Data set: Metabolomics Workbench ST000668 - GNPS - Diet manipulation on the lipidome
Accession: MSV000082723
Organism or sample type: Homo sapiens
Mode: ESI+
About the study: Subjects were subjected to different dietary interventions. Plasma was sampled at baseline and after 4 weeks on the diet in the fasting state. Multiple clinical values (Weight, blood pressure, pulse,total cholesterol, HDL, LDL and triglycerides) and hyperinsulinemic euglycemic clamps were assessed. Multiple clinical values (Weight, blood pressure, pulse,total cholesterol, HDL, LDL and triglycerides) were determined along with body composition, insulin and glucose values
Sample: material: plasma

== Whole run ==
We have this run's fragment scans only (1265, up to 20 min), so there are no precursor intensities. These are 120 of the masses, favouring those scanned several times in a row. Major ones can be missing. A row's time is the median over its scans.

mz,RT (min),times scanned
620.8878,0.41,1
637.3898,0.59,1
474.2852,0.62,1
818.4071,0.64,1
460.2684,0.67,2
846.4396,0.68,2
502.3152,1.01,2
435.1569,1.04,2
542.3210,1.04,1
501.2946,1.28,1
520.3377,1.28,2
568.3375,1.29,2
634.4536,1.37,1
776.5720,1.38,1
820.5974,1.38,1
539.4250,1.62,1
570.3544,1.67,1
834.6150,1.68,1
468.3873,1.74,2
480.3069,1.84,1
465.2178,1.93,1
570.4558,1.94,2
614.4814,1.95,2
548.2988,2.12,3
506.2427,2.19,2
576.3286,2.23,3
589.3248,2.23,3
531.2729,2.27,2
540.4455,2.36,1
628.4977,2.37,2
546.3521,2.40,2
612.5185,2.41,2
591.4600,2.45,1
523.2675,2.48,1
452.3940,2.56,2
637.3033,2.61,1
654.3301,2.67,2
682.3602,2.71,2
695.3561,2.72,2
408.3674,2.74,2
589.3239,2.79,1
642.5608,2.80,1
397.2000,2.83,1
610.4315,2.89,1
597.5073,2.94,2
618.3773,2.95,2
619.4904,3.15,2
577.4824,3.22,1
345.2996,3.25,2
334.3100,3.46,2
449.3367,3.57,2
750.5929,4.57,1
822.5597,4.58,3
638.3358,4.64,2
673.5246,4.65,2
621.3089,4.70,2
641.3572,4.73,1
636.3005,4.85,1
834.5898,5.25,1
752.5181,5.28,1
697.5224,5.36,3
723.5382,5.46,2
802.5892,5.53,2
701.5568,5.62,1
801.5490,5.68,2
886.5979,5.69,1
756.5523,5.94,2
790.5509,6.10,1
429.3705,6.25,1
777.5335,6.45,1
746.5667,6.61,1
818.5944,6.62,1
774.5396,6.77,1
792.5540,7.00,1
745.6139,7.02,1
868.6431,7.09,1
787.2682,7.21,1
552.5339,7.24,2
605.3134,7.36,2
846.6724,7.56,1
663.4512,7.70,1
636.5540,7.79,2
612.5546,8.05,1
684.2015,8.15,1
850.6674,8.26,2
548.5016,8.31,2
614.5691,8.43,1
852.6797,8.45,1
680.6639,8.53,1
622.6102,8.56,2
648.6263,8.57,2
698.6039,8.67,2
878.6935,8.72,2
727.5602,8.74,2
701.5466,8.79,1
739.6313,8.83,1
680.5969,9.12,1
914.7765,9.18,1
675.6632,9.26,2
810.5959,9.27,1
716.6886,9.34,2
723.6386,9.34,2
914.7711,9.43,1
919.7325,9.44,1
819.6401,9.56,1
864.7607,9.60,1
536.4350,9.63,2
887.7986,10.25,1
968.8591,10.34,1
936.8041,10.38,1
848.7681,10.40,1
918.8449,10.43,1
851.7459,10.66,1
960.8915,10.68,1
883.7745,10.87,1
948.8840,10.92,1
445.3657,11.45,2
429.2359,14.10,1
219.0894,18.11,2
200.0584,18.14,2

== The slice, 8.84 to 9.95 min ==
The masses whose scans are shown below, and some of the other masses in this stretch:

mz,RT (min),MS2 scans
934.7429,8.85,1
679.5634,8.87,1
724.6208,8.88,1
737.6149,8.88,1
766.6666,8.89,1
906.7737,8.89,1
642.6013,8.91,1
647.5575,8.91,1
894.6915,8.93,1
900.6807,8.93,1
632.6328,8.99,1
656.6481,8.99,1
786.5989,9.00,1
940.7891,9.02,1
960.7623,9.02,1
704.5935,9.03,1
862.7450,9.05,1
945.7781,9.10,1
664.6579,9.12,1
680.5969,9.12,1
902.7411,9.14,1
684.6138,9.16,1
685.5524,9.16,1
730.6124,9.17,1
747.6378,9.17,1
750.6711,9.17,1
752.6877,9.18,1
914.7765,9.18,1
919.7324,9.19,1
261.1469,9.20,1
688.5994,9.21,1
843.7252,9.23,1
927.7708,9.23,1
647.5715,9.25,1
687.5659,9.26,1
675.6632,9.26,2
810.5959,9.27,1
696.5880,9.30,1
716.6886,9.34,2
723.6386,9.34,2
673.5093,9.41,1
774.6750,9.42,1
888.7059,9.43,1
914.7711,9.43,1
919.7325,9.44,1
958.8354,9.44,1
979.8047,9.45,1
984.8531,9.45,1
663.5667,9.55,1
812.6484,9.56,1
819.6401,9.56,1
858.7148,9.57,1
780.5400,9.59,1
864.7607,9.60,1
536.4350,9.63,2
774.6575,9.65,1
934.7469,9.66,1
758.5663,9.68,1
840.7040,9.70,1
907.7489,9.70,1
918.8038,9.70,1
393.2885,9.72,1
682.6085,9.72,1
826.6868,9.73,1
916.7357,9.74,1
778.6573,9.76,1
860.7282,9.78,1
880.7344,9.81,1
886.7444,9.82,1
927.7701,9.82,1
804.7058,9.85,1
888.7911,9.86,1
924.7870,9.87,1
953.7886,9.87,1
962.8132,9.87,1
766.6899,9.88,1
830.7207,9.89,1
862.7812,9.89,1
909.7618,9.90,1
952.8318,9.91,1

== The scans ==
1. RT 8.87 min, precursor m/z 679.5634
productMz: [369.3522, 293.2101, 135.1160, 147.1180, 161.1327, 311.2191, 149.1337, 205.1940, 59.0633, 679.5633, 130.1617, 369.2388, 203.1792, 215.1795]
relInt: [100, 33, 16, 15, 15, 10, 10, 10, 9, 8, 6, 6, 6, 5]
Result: Ion formula C45H75O4+; adduct and structure open. (p = 0.98). Class: Steroids and steroid derivatives.
Peaks:
- 135.1160 = C10H15+
- 161.1327 = C12H17+
- 203.1792 = C15H23+
- 205.1940 = C15H25+
- 215.1795 = C16H23+
- 293.2101 = C18H29O3+
- 369.3522 = C27H45+
- 679.5633 = precursor

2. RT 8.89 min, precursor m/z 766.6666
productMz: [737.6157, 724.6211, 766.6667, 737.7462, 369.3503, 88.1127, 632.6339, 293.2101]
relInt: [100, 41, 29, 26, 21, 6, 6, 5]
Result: Precursor loses C3H6 to 724.6211. Low-mass fragments fit 88.1127 C5H14N+.

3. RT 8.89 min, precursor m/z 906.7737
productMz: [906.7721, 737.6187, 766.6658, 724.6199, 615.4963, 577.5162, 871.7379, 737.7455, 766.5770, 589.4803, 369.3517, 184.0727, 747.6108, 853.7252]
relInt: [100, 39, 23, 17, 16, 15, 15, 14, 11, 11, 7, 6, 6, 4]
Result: Ion formula C55H104NO8+; adduct and structure open. (p = 0.97). Class: Glycerolipids. This scan alone may not settle the call.
Peaks:
- 369.3517 = C27H45+
- 577.5162 = C37H69O4+
- 589.4803 = C37H65O5+
- 737.6187 = C44H83NO7+•
- 747.6108 = C46H83O7+
- 853.7252 = C55H97O6+ (loss of 2 H2O + NH3)
- 871.7379 = C55H99O7+ (loss of H2O + NH3)
- 906.7721 = precursor

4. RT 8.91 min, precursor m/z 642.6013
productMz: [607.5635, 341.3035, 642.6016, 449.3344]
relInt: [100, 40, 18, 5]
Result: diacylglycerol; DG 18:0_18:0; C39H76O5; [M+NH4]+.
Peaks:
- 341.3035 = C21H41O3+
- 607.5635 = C39H75O4+ (loss of H2O + NH3)
- 642.6016 = precursor

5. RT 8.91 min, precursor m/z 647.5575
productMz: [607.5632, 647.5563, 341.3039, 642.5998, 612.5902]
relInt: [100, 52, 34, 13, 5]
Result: Comes out with scan 4, and the two masses fit one molecule, C39H76O5, as [M+NH4]+ there and [M+Na]+ here. So this ion is probably C39H76NaO5+.
Peaks:
- 341.3039 = C21H41O3+
- 647.5563 = precursor

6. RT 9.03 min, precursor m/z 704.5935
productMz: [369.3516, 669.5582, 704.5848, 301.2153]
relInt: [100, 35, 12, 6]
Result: [M+NH4]+ of CE 20:5;O, C47H74O3. (p = 0.94).
Peaks:
- 301.2153 = C20H29O2+
- 369.3516 = C27H45+
- 669.5582 = C47H73O2+ (loss of H2O + NH3)

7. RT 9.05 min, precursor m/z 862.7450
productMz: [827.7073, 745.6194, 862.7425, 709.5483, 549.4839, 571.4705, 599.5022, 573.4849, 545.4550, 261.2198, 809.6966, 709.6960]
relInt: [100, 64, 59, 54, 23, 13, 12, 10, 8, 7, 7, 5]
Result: Ion formula C53H100NO7+; adduct and structure open. (p = 0.94).
Peaks:
- 261.2198 = C18H29O+
- 545.4550 = C35H61O4+
- 549.4839 = C35H65O4+
- 573.4849 = C37H65O4+
- 745.6194 = C46H83NO6+•
- 809.6966 = C53H93O5+ (loss of 2 H2O + NH3)
- 827.7073 = C53H95O6+ (loss of H2O + NH3)
- 862.7425 = precursor

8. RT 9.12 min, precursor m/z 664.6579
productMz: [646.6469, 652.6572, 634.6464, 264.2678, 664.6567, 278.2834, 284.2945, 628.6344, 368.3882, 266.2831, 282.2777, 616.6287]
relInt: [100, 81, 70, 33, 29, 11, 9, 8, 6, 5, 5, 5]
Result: Level 3: Cer 43:1;O2 | C43H85NO3 | [M+H]+.
Peaks:
- 264.2678 = C18H34N+
- 266.2831 = C18H36N+
- 278.2834 = C19H36N+
- 282.2777 = C18H36NO+
- 284.2945 = C18H38NO+
- 368.3882 = C24H50NO+
- 628.6344 = C43H82NO+ (loss of 2 H2O)
- 634.6464 = C42H84NO2+ (loss of CH2O)
- 646.6469 = C43H84NO2+ (loss of H2O)
- 664.6567 = precursor

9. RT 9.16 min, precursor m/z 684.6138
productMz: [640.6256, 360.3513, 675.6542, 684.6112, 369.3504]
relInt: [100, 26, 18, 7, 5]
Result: Ion formula C41H82NO6+; adduct and structure open. (p = 0.95). Class: Glycerolipids.
Peaks:
- 369.3504 = C27H45+
- 640.6256 = C40H82NO4+ (loss of CO2)
- 684.6112 = precursor

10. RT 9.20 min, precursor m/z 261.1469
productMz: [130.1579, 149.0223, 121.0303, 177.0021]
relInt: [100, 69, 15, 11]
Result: Best ion formula, uncertain: C16H21O3+. This ion alone may not settle the call. Some main peaks are unassigned, so the spectrum may be mixed.

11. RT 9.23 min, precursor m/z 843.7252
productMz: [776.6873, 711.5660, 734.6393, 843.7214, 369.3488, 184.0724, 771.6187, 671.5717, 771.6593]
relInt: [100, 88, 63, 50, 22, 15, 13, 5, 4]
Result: A weak lead: SM 44:1;O2, C49H99N2O6P, [M+H]+. This scan alone may not settle the call. (p = 0.55).
Peaks:
- 184.0724 = C5H15NO4P+
- 671.5717 = C40H80O5P+
- 734.6393 = C42H89NO6P+
- 771.6593 = C46H92O6P+ (loss of C3H8N2)
- 776.6873 = C45H95NO6P+ (loss of C4H5N)
- 843.7214 = precursor

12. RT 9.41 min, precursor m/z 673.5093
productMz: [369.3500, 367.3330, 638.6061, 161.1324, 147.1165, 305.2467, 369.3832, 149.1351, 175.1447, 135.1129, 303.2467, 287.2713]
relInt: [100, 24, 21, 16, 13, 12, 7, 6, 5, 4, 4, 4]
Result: Low-mass fragments fit 161.1324 C12H17+, 147.1165 C11H15+.

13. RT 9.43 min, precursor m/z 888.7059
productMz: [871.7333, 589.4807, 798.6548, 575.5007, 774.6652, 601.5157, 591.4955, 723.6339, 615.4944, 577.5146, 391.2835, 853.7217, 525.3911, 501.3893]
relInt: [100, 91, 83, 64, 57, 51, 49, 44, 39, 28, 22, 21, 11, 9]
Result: Ion formula C57H94NO6+; adduct and structure open. (p = 0.98). Class: Glycerolipids.
Peaks:
- 391.2835 = C24H39O4+
- 525.3911 = C34H53O4+
- 575.5007 = C37H67O4+
- 589.4807 = C37H65O5+
- 591.4955 = C37H67O5+
- 601.5157 = C39H69O4+
- 615.4944 = C39H67O5+
- 774.6652 = C56H86O+•

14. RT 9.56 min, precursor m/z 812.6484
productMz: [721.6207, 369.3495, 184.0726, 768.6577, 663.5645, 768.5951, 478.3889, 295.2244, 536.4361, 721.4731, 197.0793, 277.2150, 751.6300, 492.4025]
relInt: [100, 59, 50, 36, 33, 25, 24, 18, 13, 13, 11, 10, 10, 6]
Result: Formula only (level 4): ion C47H91NO7P+; adduct uncertain.
Peaks:
- 184.0726 = C5H15NO4P+
- 197.0793 = C10H13O4+
- 277.2150 = C18H29O2+
- 369.3495 = C27H45+
- 478.3889 = C29H52NO4+
- 492.4025 = C30H54NO4+
- 536.4361 = C33H61O3P+•
- 768.6577 = C46H91NO5P+ (loss of CO2)

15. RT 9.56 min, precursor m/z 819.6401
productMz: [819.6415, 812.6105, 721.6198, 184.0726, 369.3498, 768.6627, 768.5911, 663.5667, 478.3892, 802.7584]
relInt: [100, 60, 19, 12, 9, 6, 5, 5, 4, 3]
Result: Best ion formula, uncertain: C51H88NaO6+. This ion alone may not settle the call.

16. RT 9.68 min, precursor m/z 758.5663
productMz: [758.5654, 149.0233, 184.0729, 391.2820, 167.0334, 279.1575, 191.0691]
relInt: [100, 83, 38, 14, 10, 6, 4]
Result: [M+H]+ of PC 34:2, C42H80NO8P. (p = 0.93).
Peaks:
- 149.0233 = C8H5O3+
- 167.0334 = C8H7O4+
- 184.0729 = C5H15NO4P+
- 191.0691 = C11H11O3+
- 279.1575 = C16H23O4+
- 391.2820 = C24H39O4+
- 758.5654 = precursor

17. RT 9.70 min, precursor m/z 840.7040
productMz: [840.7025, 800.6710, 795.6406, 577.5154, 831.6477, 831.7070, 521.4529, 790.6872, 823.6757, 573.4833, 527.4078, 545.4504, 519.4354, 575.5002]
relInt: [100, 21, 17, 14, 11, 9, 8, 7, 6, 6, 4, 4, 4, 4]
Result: Ion formula C53H94NO6+; adduct and structure open. (p = 0.98).
Peaks:
- 521.4529 = C33H61O4+
- 527.4078 = C34H55O4+
- 575.5002 = C37H67O4+
- 577.5154 = C37H69O4+
- 790.6872 = C49H92NO6+ (loss of C4H2)
- 800.6710 = C50H90NO6+ (loss of C3H4)
- 823.6757 = C53H91O6+ (loss of NH3)
- 840.7025 = precursor

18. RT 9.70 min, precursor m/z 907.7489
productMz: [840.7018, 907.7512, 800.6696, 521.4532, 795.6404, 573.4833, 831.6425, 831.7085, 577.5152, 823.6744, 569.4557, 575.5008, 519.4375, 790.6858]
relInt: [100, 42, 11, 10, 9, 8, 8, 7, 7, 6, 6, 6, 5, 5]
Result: Best ion formula, uncertain: C57H99N2O6+. This ion alone may not settle the call. (p = 0.83).
Peaks:
- 569.4557 = C37H61O4+
- 573.4833 = C32H65N2O6+
- 790.6858 = C56H88NO+
- 800.6696 = C54H88O4+•
- 823.6744 = C55H87N2O3+
- 840.7018 = C53H94NO6+ (loss of C4H5N)
- 907.7512 = precursor

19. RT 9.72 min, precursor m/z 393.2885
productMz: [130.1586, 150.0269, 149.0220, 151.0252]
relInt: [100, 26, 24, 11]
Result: Low-mass fragments fit 130.1586 C8H20N+. Formula candidates: C26H37N2O+ 0.22.

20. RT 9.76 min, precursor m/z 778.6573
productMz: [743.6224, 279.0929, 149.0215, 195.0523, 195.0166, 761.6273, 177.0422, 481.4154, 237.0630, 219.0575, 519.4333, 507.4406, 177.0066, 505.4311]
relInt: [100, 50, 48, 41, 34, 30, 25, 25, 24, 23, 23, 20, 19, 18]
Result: Precursor loses H2O + NH3 to 743.6224.

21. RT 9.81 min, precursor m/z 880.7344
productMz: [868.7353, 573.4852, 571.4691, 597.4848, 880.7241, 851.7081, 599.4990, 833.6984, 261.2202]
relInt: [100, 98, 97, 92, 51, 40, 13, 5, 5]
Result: Ion formula C56H98NO6+; adduct and structure open. (p = 0.92). Class: Glycerolipids.
Peaks:
- 261.2202 = C18H29O+
- 571.4691 = C37H63O4+
- 573.4852 = C37H65O4+
- 597.4848 = C39H65O4+
- 599.4990 = C39H67O4+
- 833.6984 = C55H93O5+ (loss of CH5NO)
- 851.7081 = C55H95O6+ (loss of CH3N)

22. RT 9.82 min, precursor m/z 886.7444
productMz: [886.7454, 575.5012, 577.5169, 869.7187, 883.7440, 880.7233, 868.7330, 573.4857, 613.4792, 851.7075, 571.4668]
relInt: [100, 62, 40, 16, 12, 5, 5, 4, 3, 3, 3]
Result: Best ion formula, uncertain: C55H100NO7+.
Peaks:
- 573.4857 = C37H65O4+
- 575.5012 = C37H67O4+
- 577.5169 = C37H69O4+
- 613.4792 = C39H65O5+
- 851.7075 = C55H95O6+ (loss of H2O + NH3)
- 868.7330 = C55H98NO6+ (loss of H2O)
- 869.7187 = C55H97O7+ (loss of NH3)
- 886.7454 = precursor

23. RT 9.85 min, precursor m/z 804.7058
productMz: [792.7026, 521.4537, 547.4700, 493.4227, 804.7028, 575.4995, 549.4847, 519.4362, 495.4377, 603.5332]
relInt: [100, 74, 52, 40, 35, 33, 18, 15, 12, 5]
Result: Ion formula C50H94NO6+; adduct and structure open. (p = 0.99). Class: Glycerolipids.
Peaks:
- 493.4227 = C31H57O4+
- 495.4377 = C31H59O4+
- 521.4537 = C33H61O4+
- 547.4700 = C35H63O4+
- 549.4847 = C35H65O4+
- 575.4995 = C37H67O4+
- 603.5332 = C39H71O4+
- 804.7028 = precursor

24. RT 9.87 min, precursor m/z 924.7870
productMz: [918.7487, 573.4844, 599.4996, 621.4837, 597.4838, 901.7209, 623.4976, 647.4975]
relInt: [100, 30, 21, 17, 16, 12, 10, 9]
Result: Best ion formula, uncertain: C59H104NO6+. The selected precursor is its M+2 isotope peak.

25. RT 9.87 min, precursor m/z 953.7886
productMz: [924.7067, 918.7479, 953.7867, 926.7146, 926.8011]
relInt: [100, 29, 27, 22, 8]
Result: Best ion formula, uncertain: C59H105N2O7+. This ion alone may not settle the call. Some main peaks are unassigned, so the spectrum may be mixed.

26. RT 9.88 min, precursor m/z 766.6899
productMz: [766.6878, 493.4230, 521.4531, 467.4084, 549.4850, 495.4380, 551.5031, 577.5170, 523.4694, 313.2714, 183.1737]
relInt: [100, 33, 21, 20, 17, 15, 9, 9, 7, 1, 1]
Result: Level 3: TG 44:1 | C47H88O6 | [M+NH4]+.
Peaks:
- 183.1737 = C12H23O+
- 313.2714 = C19H37O3+
- 467.4084 = C29H55O4+
- 493.4230 = C31H57O4+
- 495.4380 = C31H59O4+
- 521.4531 = C33H61O4+
- 523.4694 = C33H63O4+
- 549.4850 = C35H65O4+
- 551.5031 = C35H67O4+
- 577.5170 = C37H69O4+
- 766.6878 = precursor

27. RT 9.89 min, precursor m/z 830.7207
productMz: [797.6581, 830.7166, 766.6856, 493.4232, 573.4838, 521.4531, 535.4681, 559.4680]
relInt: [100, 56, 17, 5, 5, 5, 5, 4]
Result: Ion formula C52H96NO6+; adduct and structure open. This scan alone may not settle the call. Some main peaks are unassigned, so the spectrum may be mixed.

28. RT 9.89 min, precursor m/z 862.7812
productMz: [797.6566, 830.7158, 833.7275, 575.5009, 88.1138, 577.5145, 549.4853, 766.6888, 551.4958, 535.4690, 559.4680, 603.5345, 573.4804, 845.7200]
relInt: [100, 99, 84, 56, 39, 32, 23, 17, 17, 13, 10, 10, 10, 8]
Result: Best ion formula, uncertain: C54H104NO6+. This scan alone may not settle the call.

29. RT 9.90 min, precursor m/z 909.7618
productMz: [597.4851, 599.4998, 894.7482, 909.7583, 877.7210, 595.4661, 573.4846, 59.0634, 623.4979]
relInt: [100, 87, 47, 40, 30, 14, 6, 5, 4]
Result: Ion formula C57H101N2O6+; adduct and structure open. This ion alone may not settle the call. (p = 0.90).
Peaks:
- 595.4661 = C34H63N2O6+
- 623.4979 = C36H67N2O6+
- 909.7583 = precursor

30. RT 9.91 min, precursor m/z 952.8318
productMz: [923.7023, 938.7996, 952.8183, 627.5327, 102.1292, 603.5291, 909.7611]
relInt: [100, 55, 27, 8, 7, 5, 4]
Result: Best ion formula, uncertain: C61H110NO6+. Some main peaks are unassigned, so the spectrum may be mixed.

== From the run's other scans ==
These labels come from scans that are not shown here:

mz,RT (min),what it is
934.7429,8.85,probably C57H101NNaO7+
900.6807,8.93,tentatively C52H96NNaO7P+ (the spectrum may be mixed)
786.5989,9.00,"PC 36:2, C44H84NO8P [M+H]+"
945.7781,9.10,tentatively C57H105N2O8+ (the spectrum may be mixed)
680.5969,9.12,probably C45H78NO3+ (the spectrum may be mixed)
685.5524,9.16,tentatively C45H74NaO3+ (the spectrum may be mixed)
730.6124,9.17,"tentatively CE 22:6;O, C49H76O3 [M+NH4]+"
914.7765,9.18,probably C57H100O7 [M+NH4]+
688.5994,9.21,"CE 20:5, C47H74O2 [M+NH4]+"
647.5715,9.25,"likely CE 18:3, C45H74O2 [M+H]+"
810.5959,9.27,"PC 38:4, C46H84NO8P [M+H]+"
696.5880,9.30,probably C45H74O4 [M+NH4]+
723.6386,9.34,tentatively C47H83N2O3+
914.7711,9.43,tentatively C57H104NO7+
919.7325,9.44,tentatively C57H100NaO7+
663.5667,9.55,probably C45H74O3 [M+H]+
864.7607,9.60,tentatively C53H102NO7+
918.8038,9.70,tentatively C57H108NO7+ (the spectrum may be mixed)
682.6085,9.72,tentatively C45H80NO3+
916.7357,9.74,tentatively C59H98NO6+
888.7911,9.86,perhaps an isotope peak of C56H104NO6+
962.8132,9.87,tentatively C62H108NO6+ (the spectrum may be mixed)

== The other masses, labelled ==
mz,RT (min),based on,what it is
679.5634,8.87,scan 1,C45H75O4+
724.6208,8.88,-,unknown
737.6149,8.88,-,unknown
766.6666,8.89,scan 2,unknown
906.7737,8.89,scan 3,probably C55H104NO8+
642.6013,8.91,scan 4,"DG 18:0_18:0, C39H76O5 [M+NH4]+"
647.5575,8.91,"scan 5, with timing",probably [M+Na]+ of the molecule that gives 642.6013 (DG 18:0_18:0)
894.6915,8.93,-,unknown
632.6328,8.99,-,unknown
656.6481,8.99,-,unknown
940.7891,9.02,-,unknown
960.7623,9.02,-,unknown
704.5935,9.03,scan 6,"CE 20:5;O, C47H74O3 [M+NH4]+"
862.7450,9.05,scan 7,C53H100NO7+
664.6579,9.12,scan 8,"Cer 43:1;O2, C43H85NO3 [M+H]+"
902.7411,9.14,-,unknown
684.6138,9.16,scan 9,C41H82NO6+
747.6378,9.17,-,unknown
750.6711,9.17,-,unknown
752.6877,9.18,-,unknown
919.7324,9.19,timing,probably [M+Na]+ of the molecule that gives 914.7765 (C57H100O7)
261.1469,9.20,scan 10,tentatively C16H21O3+ (the spectrum may be mixed)
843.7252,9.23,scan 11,"tentatively SM 44:1;O2, C49H99N2O6P [M+H]+"
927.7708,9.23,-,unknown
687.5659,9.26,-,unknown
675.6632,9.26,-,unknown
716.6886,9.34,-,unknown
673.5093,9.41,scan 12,unknown
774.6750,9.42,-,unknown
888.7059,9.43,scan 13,C57H94NO6+
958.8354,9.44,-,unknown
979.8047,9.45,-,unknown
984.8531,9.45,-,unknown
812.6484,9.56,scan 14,C47H91NO7P+
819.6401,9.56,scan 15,tentatively C51H88NaO6+
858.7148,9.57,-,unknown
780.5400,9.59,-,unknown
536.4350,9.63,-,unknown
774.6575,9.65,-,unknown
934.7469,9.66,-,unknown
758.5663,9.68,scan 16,"PC 34:2, C42H80NO8P [M+H]+"
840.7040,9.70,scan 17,C53H94NO6+
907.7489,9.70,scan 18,tentatively C57H99N2O6+
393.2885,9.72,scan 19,unknown
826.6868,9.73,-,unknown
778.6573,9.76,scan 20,unknown
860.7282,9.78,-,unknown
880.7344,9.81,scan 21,C56H98NO6+
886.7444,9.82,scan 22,tentatively C55H100NO7+
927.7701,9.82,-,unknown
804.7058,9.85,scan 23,C50H94NO6+
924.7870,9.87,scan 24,perhaps an isotope peak of C59H104NO6+
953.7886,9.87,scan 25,tentatively C59H105N2O7+ (the spectrum may be mixed)
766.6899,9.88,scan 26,"TG 44:1, C47H88O6 [M+NH4]+"
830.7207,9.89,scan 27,probably C52H96NO6+ (the spectrum may be mixed)
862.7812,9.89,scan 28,tentatively C54H104NO6+
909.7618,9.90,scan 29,probably C57H101N2O6+
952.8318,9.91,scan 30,tentatively C61H110NO6+ (the spectrum may be mixed)

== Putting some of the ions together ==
- At 8.91 min, 2 masses probably come from one molecule, DG 18:0_18:0 (C39H76O5): 642.6013 [M+NH4]+ and 647.5575 [M+Na]+.
- At 9.18 min, 2 masses probably come from one molecule, C57H100O7: 914.7765 [M+NH4]+ and 919.7324 [M+Na]+.